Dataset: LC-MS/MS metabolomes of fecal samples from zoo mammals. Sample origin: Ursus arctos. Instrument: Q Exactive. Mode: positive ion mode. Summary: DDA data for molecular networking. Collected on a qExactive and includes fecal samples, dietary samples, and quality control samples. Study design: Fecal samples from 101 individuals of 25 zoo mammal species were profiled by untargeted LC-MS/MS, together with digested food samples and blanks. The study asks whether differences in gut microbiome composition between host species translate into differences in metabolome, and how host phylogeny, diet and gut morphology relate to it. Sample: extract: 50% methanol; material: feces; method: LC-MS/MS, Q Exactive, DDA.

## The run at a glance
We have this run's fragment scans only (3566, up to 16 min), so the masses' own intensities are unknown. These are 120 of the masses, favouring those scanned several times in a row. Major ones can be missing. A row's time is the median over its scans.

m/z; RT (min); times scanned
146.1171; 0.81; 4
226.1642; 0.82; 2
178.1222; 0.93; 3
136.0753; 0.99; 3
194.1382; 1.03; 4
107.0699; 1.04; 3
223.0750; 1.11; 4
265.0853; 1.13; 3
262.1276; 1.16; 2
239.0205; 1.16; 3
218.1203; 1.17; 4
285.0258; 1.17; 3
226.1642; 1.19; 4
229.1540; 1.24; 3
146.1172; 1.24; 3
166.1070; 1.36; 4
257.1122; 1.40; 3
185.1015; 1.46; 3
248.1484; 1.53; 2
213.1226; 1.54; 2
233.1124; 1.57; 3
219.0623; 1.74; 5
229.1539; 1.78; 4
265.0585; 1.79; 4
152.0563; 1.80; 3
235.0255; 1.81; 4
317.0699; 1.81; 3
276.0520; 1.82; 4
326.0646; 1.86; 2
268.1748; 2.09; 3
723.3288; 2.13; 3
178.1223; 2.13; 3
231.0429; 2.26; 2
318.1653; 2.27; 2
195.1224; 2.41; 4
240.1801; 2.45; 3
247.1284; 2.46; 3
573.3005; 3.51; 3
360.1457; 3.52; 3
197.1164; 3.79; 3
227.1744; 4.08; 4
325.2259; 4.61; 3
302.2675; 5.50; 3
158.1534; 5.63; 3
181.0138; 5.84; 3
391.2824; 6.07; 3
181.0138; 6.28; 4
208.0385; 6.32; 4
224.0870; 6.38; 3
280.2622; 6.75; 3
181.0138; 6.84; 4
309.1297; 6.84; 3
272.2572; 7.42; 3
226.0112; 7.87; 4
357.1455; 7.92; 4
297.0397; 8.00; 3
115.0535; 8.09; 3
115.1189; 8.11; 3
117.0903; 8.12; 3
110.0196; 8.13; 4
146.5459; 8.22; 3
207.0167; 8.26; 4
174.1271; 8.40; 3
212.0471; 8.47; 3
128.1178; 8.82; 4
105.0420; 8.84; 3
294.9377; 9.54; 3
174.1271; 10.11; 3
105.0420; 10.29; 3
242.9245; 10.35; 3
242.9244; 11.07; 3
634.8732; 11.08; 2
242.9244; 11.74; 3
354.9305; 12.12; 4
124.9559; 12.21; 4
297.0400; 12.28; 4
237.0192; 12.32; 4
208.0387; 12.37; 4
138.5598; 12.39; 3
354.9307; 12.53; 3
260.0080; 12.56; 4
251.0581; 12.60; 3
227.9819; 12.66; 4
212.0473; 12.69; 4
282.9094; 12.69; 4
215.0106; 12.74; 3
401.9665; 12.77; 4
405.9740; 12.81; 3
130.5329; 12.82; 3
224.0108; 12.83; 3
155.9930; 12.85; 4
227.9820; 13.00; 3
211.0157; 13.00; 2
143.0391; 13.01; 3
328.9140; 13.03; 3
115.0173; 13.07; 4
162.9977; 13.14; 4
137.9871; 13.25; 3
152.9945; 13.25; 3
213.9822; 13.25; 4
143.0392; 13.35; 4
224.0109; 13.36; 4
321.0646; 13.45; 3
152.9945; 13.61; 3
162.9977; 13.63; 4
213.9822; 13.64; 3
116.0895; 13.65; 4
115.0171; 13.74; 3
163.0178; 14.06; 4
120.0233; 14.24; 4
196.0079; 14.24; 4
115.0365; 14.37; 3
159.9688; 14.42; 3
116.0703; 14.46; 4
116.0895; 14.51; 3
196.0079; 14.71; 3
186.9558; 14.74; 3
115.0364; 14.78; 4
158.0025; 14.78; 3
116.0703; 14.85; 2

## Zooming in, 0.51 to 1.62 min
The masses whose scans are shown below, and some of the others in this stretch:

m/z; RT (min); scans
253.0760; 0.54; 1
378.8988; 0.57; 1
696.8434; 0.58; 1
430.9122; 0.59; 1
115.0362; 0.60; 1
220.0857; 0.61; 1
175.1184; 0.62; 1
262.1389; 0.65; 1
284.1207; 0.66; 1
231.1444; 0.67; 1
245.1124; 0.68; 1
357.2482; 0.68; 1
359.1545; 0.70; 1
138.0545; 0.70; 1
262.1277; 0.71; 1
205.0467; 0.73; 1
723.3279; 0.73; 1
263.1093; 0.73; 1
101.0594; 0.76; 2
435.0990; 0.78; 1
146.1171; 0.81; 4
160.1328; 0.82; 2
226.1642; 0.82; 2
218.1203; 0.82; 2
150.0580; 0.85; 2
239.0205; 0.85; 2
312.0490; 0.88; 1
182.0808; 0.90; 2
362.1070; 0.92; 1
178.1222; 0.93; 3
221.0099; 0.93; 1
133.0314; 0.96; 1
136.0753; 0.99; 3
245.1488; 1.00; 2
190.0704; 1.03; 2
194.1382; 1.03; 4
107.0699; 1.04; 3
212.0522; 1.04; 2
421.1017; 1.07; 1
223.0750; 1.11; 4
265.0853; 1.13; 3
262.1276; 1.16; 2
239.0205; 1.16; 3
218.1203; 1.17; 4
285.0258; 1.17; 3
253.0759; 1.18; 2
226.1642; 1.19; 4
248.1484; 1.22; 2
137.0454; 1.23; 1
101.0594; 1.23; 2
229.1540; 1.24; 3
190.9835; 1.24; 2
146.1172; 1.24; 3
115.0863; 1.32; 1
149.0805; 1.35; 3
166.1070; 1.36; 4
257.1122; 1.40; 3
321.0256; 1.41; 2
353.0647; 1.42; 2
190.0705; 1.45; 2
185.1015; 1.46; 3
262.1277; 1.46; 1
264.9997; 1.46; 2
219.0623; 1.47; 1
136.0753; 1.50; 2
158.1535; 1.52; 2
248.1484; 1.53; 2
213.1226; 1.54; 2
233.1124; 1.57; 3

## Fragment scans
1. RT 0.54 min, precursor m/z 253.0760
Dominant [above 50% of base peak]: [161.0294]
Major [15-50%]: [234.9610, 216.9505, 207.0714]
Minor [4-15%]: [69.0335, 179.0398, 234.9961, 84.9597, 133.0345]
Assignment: Precursor loses CH2O2 to 207.0714. Fragments with one fitting formula: 69.0335 C4H5O+. No confident formula. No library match.

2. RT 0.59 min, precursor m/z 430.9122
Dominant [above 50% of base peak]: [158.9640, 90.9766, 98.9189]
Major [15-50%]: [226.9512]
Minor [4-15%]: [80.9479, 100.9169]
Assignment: Reads as salt cluster ion.

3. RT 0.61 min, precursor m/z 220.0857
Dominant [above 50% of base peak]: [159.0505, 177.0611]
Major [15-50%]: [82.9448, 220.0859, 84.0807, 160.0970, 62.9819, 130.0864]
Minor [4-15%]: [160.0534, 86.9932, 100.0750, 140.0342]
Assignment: Fragments with one fitting formula: 130.0864 C6H12NO2+, 84.0807 C5H10N+. Possible markers: 84.0807 (lysine or pipecolate immonium). No confident formula. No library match.

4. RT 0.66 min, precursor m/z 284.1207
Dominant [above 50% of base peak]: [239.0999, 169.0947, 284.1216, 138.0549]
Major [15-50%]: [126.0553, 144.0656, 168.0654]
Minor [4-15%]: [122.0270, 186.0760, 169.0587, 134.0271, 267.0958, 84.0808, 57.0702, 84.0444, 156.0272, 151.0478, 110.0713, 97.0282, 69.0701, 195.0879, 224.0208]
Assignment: Ion C10H19N3NaO5+, likely [M+Na]+ of C10H19N3O5; structure open. Likely class: Carboxylic acids and derivatives. A better scan would help confirm this.
Assigned peaks: 284.1216 precursor; 267.0958 C10H16N2NaO5+ (NH3 lost); 239.0999 C9H16N2NaO4+ (CH3NO lost); 186.0760 C8H12NO4+ (C2H7N2NaO lost); 169.0947 C6H14N2NaO2+ (C4H5NO3 lost); 169.0587 C5H10N2NaO3+ (C5H9NO2 lost); 168.0654 C8H10NO3+; 156.0272 C4H7NNaO4+ (C6H12N2O lost); 151.0478 C5H8N2NaO2+ (C5H11NO3 lost); 144.0656 C6H10NO3+ (C4H9N2NaO2 lost); 138.0549 C7H8NO2+; 126.0553 C6H8NO2+ (C4H11N2NaO3 lost); 110.0713 C5H8N3+ (C5H11NaO5 lost); 97.0282 C5H5O2+ (C5H14N3NaO3 lost); 84.0808 C5H10N+; 84.0444 C4H6NO+; 69.0701 C5H9+; 57.0702 C4H9+
Candidates for C10H19N3O5 [M+Na]+, with the chance of each: NC(CCCCNC(=O)C(N)CC(=O)O)C(=O)O: 0.25; N6-beta-Aspartyllysine, NC(CCCCNC(=O)CC(N)C(=O)O)C(=O)O: 0.11; other: 0.64

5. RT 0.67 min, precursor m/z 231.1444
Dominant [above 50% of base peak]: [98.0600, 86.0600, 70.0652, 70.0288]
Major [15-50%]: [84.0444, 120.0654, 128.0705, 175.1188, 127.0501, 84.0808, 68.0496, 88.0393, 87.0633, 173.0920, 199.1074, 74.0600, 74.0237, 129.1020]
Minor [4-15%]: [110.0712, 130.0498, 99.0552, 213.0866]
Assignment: Ranked ion formulas (unconfirmed): C9H19N4O3+, score 0.57. Top candidate: [M+H]+ of C9H18N4O3. Under C9H19N4O3+: fragments: 175.1188 C6H15N4O2+, 173.0920 C7H13N2O3+, 130.0498 C5H8NO3+, 129.1020 C6H13N2O+, 128.0705 C6H10NO2+, 127.0501 C5H7N2O2+, 120.0654 C4H10NO3+, 110.0712 C5H8N3+, 99.0552 C4H7N2O+, 98.0600 C5H8NO+, 88.0393 C3H6NO2+, 86.0600 C4H8NO+, 84.0808 C5H10N+, 84.0444 C4H6NO+, 74.0600 C3H8NO+, 74.0237 C2H4NO2+, 70.0652 C4H8N+, 70.0288 C3H4NO+, 68.0496 C4H6N+. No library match.

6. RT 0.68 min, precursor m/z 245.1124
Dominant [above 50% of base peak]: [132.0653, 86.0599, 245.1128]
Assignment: The ion is C10H17N2O5+. Likely class: Carboxylic acids and derivatives.
Assigned peaks: 245.1128 precursor; 132.0653 C5H10NO3+ (C5H7NO2 lost); 86.0599 C4H8NO+ (C6H9NO4 lost)

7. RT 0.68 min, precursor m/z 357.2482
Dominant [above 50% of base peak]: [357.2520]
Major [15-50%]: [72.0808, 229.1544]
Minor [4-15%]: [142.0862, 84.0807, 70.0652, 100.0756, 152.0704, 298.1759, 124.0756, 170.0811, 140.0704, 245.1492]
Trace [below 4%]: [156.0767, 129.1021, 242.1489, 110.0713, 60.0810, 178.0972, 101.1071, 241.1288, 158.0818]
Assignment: Precursor loses C3H9N to 298.1759. Ranked ion formulas (unconfirmed): C17H33N4O4+, score 0.63. Top candidate: [M+H]+ of C17H32N4O4. Under C17H33N4O4+: assigned product ions: 298.1759 C14H24N3O4+, 245.1492 C11H21N2O4+, 242.1489 C11H20N3O3+, 241.1288 C10H17N4O3+, 229.1544 C11H21N2O3+, 178.0972 C9H12N3O+, 170.0811 C8H12NO3+, 158.0818 C7H12NO3+, 156.0767 C6H10N3O2+, 152.0704 C8H10NO2+, 142.0862 C7H12NO2+, 140.0704 C7H10NO2+, 129.1021 C6H13N2O+, 124.0756 C7H10NO+, 110.0713 C5H8N3+, 101.1071 C5H13N2+, 100.0756 C5H10NO+, 84.0807 C5H10N+, 72.0808 C4H10N+, 70.0652 C4H8N+, 60.0810 C3H10N+. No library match.

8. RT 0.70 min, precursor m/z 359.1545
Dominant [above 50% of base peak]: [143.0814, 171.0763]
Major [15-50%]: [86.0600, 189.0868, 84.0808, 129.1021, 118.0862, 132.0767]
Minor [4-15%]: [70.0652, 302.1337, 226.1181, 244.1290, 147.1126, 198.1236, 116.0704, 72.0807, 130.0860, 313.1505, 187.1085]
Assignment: Ion C14H23N4O7+, likely [M+H]+ of C14H22N4O7; structure open. Likely class: Carboxylic acids and derivatives.
Assigned peaks: 313.1505 C13H21N4O5+ (CH2O2 lost); 302.1337 C12H20N3O6+ (C2H3NO lost); 244.1290 C10H18N3O4+ (C4H5NO3 lost); 226.1181 C10H16N3O3+ (C4H7NO4 lost); 198.1236 C9H16N3O2+ (C5H7NO5 lost); 189.0868 C7H13N2O4+ (C7H10N2O3 lost); 187.1085 C8H15N2O3+ (C6H8N2O4 lost); 171.0763 C7H11N2O3+ (C7H12N2O4 lost); 147.1126 C6H15N2O2+; 143.0814 C6H11N2O2+; 132.0767 C4H10N3O2+; 130.0860 C6H12NO2+; 129.1021 C6H13N2O+; 118.0862 C5H12NO2+; 116.0704 C5H10NO2+; 86.0600 C4H8NO+; 84.0808 C5H10N+; 72.0807 C4H10N+; 70.0652 C4H8N+
Candidates for C14H22N4O7 [M+H]+, with the chance of each: NCC(=O)N1CC(O)CC1C(=O)N1CC(O)CC1C(=O)NCC(=O)O (in silico): 0.17; other: 0.83

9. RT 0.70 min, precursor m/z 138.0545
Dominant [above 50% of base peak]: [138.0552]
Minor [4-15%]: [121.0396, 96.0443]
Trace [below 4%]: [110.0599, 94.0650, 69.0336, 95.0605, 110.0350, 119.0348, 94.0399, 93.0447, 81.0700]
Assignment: Tentative composition C7H8NO2+.

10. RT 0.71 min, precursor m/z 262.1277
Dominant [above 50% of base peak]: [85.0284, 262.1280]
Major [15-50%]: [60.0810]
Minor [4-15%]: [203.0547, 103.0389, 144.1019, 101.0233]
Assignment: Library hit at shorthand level: CAR 4:1;O2 | C11H19NO6 | [M+H]+. The places of the oxygens and of any double bond are not determined. Compound class: acylcarnitine.
Assigned peaks: 262.1280 precursor; 203.0547 C8H11O6+ (C3H9N lost); 144.1019 C7H14NO2+ (C4H6O4 lost); 103.0389 C4H7O3+ (C7H13NO3 lost); 101.0233 C4H5O3+ (C7H15NO3 lost); 85.0284 C4H5O2+ (C7H15NO4 lost); 60.0810 C3H10N+

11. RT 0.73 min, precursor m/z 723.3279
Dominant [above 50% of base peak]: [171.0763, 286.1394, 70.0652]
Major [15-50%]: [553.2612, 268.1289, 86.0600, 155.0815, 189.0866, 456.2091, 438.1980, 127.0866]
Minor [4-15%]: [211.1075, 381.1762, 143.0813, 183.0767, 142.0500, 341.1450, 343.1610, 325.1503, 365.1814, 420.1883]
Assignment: Ion C31H47N8O12+, likely [M+H]+ of C31H46N8O12; structure open. Likely class: Carboxylic acids and derivatives.
Assigned peaks: 553.2612 C24H37N6O9+ (C7H10N2O3 lost); 456.2091 C19H30N5O8+; 420.1883 C19H26N5O6+; 286.1394 C12H20N3O5+; 268.1289 C12H18N3O4+; 211.1075 C10H15N2O3+; 189.0866 C7H13N2O4+; 183.0767 C8H11N2O3+; 171.0763 C7H11N2O3+; 155.0815 C7H11N2O2+; 143.0813 C6H11N2O2+; 142.0500 C6H8NO3+; 127.0866 C6H11N2O+; 86.0600 C4H8NO+; 70.0652 C4H8N+
Candidates for C31H46N8O12 [M+H]+, with the chance of each: O=C(O)CNC(=O)C1CC(O)CN1C(=O)C1CCCN1C(=O)CNC(=O)C1CC(O)CN1C(=O)C1CCCN1C(=O)CNC(=O)C1CC(O)CN1 (in silico): 0.16; other: 0.84

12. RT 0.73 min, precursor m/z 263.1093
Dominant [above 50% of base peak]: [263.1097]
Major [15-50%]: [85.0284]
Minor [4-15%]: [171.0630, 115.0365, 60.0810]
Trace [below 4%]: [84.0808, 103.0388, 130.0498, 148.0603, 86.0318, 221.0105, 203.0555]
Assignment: Ion C9H20NaO7+, likely [M+Na]+ of C9H20O7; structure open. A better scan would help confirm this.
Assigned peaks: 263.1097 precursor; 171.0630 C6H12NaO4+ (C3H8O3 lost); 115.0365 C3H8NaO3+ (C6H12O4 lost); 103.0388 C4H7O3+; 85.0284 C4H5O2+

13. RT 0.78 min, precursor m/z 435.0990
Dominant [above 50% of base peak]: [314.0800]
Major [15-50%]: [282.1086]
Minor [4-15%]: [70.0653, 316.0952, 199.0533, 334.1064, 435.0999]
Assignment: Fragments with one fitting formula: 70.0653 C4H8N+. Ranked ion formulas (unconfirmed): C15H23N4O7S2+, score 0.18. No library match.

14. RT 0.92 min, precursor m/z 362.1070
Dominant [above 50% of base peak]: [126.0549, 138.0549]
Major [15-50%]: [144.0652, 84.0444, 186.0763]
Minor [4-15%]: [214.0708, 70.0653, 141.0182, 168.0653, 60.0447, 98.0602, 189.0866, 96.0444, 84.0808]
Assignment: The ion is C14H20NO10+. Likely class: Organooxygen compounds.
Assigned peaks: 214.0708 C9H12NO5+ (C5H8O5 lost); 186.0763 C8H12NO4+ (C6H8O6 lost); 168.0653 C8H10NO3+ (C6H10O7 lost); 144.0652 C6H10NO3+; 141.0182 C6H5O4+; 138.0549 C7H8NO2+; 126.0549 C6H8NO2+; 98.0602 C5H8NO+; 96.0444 C5H6NO+; 84.0808 C5H10N+; 84.0444 C4H6NO+; 70.0653 C4H8N+; 60.0447 C2H6NO+

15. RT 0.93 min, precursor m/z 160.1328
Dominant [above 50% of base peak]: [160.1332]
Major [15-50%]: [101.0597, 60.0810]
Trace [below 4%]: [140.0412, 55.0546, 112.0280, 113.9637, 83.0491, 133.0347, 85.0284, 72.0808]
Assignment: The ion is C8H18NO2+.
Assigned peaks: 160.1332 precursor; 101.0597 C5H9O2+ (C3H9N lost); 85.0284 C4H5O2+; 83.0491 C5H7O+; 72.0808 C4H10N+ (C4H8O2 lost); 60.0810 C3H10N+ (C5H8O2 lost); 55.0546 C4H7+ (C4H11NO2 lost)

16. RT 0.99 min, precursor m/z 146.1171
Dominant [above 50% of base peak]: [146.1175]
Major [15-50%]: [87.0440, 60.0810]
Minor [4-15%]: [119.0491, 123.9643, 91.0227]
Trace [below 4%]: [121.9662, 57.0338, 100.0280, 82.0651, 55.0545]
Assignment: The ion is C7H16NO2+. A better scan would help confirm this.
Assigned peaks: 146.1175 precursor; 87.0440 C4H7O2+ (C3H9N lost); 82.0651 C5H8N+; 60.0810 C3H10N+ (C4H6O2 lost); 57.0338 C3H5O+ (C4H11NO lost); 55.0545 C4H7+ (C3H9NO2 lost)

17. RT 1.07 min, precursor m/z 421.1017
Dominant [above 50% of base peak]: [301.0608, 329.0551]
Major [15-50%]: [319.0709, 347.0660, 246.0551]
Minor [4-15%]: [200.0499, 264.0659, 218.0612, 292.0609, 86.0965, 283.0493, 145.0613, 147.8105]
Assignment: Tentative composition C22H17N2O7+.
Assigned peaks: 347.0660 C19H11N2O5+ (C3H6O2 lost); 319.0709 C18H11N2O4+ (C4H6O3 lost); 292.0609 C17H10NO4+ (C5H7NO3 lost); 264.0659 C16H10NO3+ (C6H7NO4 lost)

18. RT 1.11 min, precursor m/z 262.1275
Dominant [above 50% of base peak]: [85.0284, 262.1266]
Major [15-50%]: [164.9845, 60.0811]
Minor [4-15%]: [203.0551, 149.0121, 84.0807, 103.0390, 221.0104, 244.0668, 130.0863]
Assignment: acylcarnitine; CAR 4:1;O2; C11H19NO6; [M+H]+.
Assigned peaks: 262.1266 precursor; 203.0551 C8H11O6+ (C3H9N lost); 130.0863 C6H12NO2+ (C5H8O4 lost); 103.0390 C4H7O3+ (C7H13NO3 lost); 85.0284 C4H5O2+ (C7H15NO4 lost); 84.0807 C5H10N+ (C6H10O6 lost); 60.0811 C3H10N+

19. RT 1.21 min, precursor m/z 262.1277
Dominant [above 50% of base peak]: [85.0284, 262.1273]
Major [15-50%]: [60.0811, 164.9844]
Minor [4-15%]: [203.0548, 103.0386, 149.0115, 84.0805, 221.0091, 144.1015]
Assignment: Fragments are those of a acylcarnitine. Mass fits CAR 4:1;O2, C11H19NO6, as [M+H]+.
Assigned peaks: 262.1273 precursor; 203.0548 C8H11O6+ (C3H9N lost); 144.1015 C7H14NO2+ (C4H6O4 lost); 103.0386 C4H7O3+ (C7H13NO3 lost); 85.0284 C4H5O2+ (C7H15NO4 lost); 84.0805 C5H10N+ (C6H10O6 lost); 60.0811 C3H10N+

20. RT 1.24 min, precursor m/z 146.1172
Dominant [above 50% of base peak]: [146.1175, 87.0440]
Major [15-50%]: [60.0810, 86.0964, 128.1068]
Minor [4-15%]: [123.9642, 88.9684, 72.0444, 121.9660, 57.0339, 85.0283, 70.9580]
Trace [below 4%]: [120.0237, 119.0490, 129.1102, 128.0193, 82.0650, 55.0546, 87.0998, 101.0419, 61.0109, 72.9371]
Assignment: The ion is C7H16NO2+.
Assigned peaks: 146.1175 precursor; 128.1068 C7H14NO+ (H2O lost); 87.0440 C4H7O2+ (C3H9N lost); 86.0964 C5H12N+ (C2H4O2 lost); 82.0650 C5H8N+; 72.0444 C3H6NO+ (C4H10O lost); 60.0810 C3H10N+ (C4H6O2 lost); 57.0339 C3H5O+ (C4H11NO lost); 55.0546 C4H7+ (C3H9NO2 lost)

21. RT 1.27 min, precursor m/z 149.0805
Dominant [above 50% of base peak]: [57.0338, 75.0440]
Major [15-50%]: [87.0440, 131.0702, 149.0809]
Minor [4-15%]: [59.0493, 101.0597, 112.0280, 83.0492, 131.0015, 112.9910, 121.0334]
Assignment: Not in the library, but it fragments like Ethylene glycol diglycidyl ether (C(COCC1CO1)OCC1CO1) offset by -26.0157 = -C2H2. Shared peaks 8, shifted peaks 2. Likely C6H12O4, observed as [M+H]+. The formula is firmer than the structure.
Assigned peaks: 149.0809 precursor; 131.0702 C6H11O3+ (H2O lost); 101.0597 C5H9O2+ (CH4O2 lost); 87.0440 C4H7O2+ (C2H6O2 lost); 83.0492 C5H7O+; 75.0440 C3H7O2+ (C3H6O2 lost); 59.0493 C3H7O+ (C3H6O3 lost); 57.0338 C3H5O+ (C3H8O3 lost)

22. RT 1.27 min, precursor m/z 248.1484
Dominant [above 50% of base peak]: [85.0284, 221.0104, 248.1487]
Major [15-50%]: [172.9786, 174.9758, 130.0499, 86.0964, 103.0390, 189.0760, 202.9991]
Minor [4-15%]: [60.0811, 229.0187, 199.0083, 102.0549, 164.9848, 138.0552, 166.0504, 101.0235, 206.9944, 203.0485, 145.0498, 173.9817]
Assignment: acylcarnitine; CAR 4:0;O; C11H21NO5; [M+H]+.
Assigned peaks: 248.1487 precursor; 189.0760 C8H13O5+ (C3H9N lost); 145.0498 C6H9O4+ (C5H13NO lost); 130.0499 C5H8NO3+ (C6H14O2 lost); 103.0390 C4H7O3+ (C7H15NO2 lost); 102.0549 C4H8NO2+ (C7H14O3 lost); 101.0235 C4H5O3+ (C7H17NO2 lost); 86.0964 C5H12N+ (C6H10O5 lost); 85.0284 C4H5O2+ (C7H17NO3 lost); 60.0811 C3H10N+ (C8H12O5 lost)

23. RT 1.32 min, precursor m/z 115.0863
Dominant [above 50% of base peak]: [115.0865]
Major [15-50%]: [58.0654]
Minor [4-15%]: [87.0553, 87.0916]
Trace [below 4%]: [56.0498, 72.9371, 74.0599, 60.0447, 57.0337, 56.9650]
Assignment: Ion C5H11N2O+, likely [M+H]+ of C5H10N2O; structure open.
Assigned peaks: 115.0865 precursor; 87.0916 C4H11N2+ (CO lost); 87.0553 C3H7N2O+ (C2H4 lost); 74.0599 C3H8NO+ (C2H3N lost); 60.0447 C2H6NO+ (C3H5N lost); 58.0654 C3H8N+ (C2H3NO lost); 57.0337 C3H5O+ (C2H6N2 lost); 56.0498 C3H6N+ (C2H5NO lost)
Candidates for C5H10N2O [M+H]+, with the chance of each: 1,3-Dimethyl-2-imidazolidinone, CN1CCN(C)C1=O: 0.39; 1-methylpiperazin-2-one, CN1CCNCC1=O: 0.04; other: 0.57

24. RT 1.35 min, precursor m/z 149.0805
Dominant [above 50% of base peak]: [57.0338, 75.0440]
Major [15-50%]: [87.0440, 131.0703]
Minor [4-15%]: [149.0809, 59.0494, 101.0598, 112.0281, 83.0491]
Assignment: The ion is C6H13O4+.
Assigned peaks: 149.0809 precursor; 131.0703 C6H11O3+ (H2O lost); 101.0598 C5H9O2+ (CH4O2 lost); 87.0440 C4H7O2+ (C2H6O2 lost); 83.0491 C5H7O+; 75.0440 C3H7O2+ (C3H6O2 lost); 59.0494 C3H7O+ (C3H6O3 lost); 57.0338 C3H5O+ (C3H8O3 lost)

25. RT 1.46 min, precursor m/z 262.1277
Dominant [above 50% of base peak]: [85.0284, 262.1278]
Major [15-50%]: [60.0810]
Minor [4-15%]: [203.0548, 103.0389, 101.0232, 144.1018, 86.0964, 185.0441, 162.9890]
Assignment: CAR 4:1;O2, C11H19NO6, [M+H]+ (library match). (acylcarnitine).
Assigned peaks: 262.1278 precursor; 203.0548 C8H11O6+ (C3H9N lost); 185.0441 C8H9O5+; 144.1018 C7H14NO2+ (C4H6O4 lost); 103.0389 C4H7O3+ (C7H13NO3 lost); 101.0232 C4H5O3+ (C7H15NO3 lost); 85.0284 C4H5O2+ (C7H15NO4 lost); 60.0810 C3H10N+

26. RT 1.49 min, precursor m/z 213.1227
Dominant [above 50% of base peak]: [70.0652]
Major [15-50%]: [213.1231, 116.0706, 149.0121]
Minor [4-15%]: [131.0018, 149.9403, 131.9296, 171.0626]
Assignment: Ion C10H17N2O3+, likely [M+H]+ of C10H16N2O3; structure open. Likely class: Carboxylic acids and derivatives.
Assigned peaks: 213.1231 precursor; 116.0706 C5H10NO2+ (C5H7NO lost); 70.0652 C4H8N+ (C6H9NO3 lost)
Candidates for C10H16N2O3 [M+H]+, with the chance of each: Pro-Pro, O=C(O)C1CCCN1C(=O)C1CCCN1: 0.42; other: 0.58

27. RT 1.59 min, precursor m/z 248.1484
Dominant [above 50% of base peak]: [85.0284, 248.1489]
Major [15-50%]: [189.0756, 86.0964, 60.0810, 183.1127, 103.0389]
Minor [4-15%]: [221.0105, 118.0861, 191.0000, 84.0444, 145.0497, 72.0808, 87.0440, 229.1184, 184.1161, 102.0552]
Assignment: Level 3: CAR 4:0;O | C11H21NO5 | [M+H]+.
Assigned peaks: 248.1489 precursor; 189.0756 C8H13O5+ (C3H9N lost); 145.0497 C6H9O4+ (C5H13NO lost); 118.0861 C5H12NO2+ (C6H10O3 lost); 103.0389 C4H7O3+ (C7H15NO2 lost); 102.0552 C4H8NO2+ (C7H14O3 lost); 87.0440 C4H7O2+ (C7H15NO3 lost); 86.0964 C5H12N+ (C6H10O5 lost); 85.0284 C4H5O2+ (C7H17NO3 lost); 84.0444 C4H6NO+ (C7H16O4 lost); 72.0808 C4H10N+ (C7H12O5 lost); 60.0810 C3H10N+ (C8H12O5 lost)

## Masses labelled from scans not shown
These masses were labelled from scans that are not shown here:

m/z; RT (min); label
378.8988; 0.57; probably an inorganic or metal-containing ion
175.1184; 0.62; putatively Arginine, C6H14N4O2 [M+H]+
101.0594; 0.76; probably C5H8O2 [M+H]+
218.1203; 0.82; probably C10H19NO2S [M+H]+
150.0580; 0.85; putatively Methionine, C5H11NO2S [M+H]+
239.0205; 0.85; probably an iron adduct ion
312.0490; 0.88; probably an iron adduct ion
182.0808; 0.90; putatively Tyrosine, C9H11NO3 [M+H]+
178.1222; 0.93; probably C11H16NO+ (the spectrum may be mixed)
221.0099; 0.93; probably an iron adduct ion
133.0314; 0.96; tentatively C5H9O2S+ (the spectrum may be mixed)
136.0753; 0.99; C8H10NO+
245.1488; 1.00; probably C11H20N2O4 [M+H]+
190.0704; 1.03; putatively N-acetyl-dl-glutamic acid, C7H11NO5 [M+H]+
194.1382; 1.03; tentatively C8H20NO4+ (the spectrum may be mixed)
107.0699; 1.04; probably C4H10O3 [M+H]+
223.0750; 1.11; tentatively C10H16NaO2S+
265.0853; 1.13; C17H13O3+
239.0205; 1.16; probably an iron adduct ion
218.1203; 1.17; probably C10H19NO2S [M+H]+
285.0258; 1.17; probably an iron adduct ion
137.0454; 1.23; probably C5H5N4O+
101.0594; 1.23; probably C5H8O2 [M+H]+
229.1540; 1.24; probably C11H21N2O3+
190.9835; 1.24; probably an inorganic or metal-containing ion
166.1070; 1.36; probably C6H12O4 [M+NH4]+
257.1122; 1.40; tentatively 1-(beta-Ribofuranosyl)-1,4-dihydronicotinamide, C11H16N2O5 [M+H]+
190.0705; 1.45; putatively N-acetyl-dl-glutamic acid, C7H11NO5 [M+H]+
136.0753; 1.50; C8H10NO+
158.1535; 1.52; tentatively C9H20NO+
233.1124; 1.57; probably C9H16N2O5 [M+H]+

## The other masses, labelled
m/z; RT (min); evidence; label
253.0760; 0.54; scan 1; unlabelled
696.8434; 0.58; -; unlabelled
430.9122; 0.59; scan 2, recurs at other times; probably a salt cluster ion (perhaps background, or a peak's tail)
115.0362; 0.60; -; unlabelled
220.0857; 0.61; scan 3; unlabelled
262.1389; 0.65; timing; probably [M+H]+ of the molecule that gives 284.1207 (C10H19N3O5)
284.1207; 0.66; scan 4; probably C10H19N3O5 [M+Na]+
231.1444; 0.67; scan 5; unlabelled
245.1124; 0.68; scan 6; C10H17N2O5+
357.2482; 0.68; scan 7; unlabelled
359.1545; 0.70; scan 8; probably C14H22N4O7 [M+H]+
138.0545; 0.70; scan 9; tentatively C7H8NO2+
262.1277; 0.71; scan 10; putatively CAR 4:1;O2, C11H19NO6 [M+H]+
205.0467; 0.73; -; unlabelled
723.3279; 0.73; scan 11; probably C31H46N8O12 [M+H]+
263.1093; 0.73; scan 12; probably C9H20O7 [M+Na]+
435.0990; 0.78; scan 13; unlabelled
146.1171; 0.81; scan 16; probably C7H16NO2+
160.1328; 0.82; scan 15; C8H18NO2+
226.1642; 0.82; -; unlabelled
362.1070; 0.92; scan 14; C14H20NO10+
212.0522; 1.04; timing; probably [M+Na]+ of the molecule that gives 190.0704 (putatively N-acetyl-dl-glutamic acid)
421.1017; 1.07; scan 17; tentatively C22H17N2O7+
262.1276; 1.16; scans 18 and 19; CAR 4:1;O2, C11H19NO6 [M+H]+
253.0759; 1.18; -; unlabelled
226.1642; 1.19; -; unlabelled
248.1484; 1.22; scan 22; CAR 4:0;O, C11H21NO5 [M+H]+
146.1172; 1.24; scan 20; C7H16NO2+
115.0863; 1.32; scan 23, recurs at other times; probably C5H10N2O [M+H]+ (perhaps background, or a peak's tail)
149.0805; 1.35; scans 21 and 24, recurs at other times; probably C6H12O4 [M+H]+ (perhaps background, or a peak's tail)
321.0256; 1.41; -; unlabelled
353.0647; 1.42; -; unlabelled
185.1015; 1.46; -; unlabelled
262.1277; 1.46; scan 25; putatively CAR 4:1;O2, C11H19NO6 [M+H]+
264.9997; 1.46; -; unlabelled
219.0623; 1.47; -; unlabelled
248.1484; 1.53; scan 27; CAR 4:0;O, C11H21NO5 [M+H]+
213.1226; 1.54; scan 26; probably C10H16N2O3 [M+H]+

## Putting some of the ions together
- At 0.66 min, 2 masses probably come from one molecule, C10H19N3O5: 284.1207 [M+Na]+ and 262.1389 [M+H]+.
- At 1.03 min, 2 masses probably come from one molecule, putatively N-acetyl-dl-glutamic acid (C7H11NO5): 190.0704 [M+H]+ and 212.0522 [M+Na]+.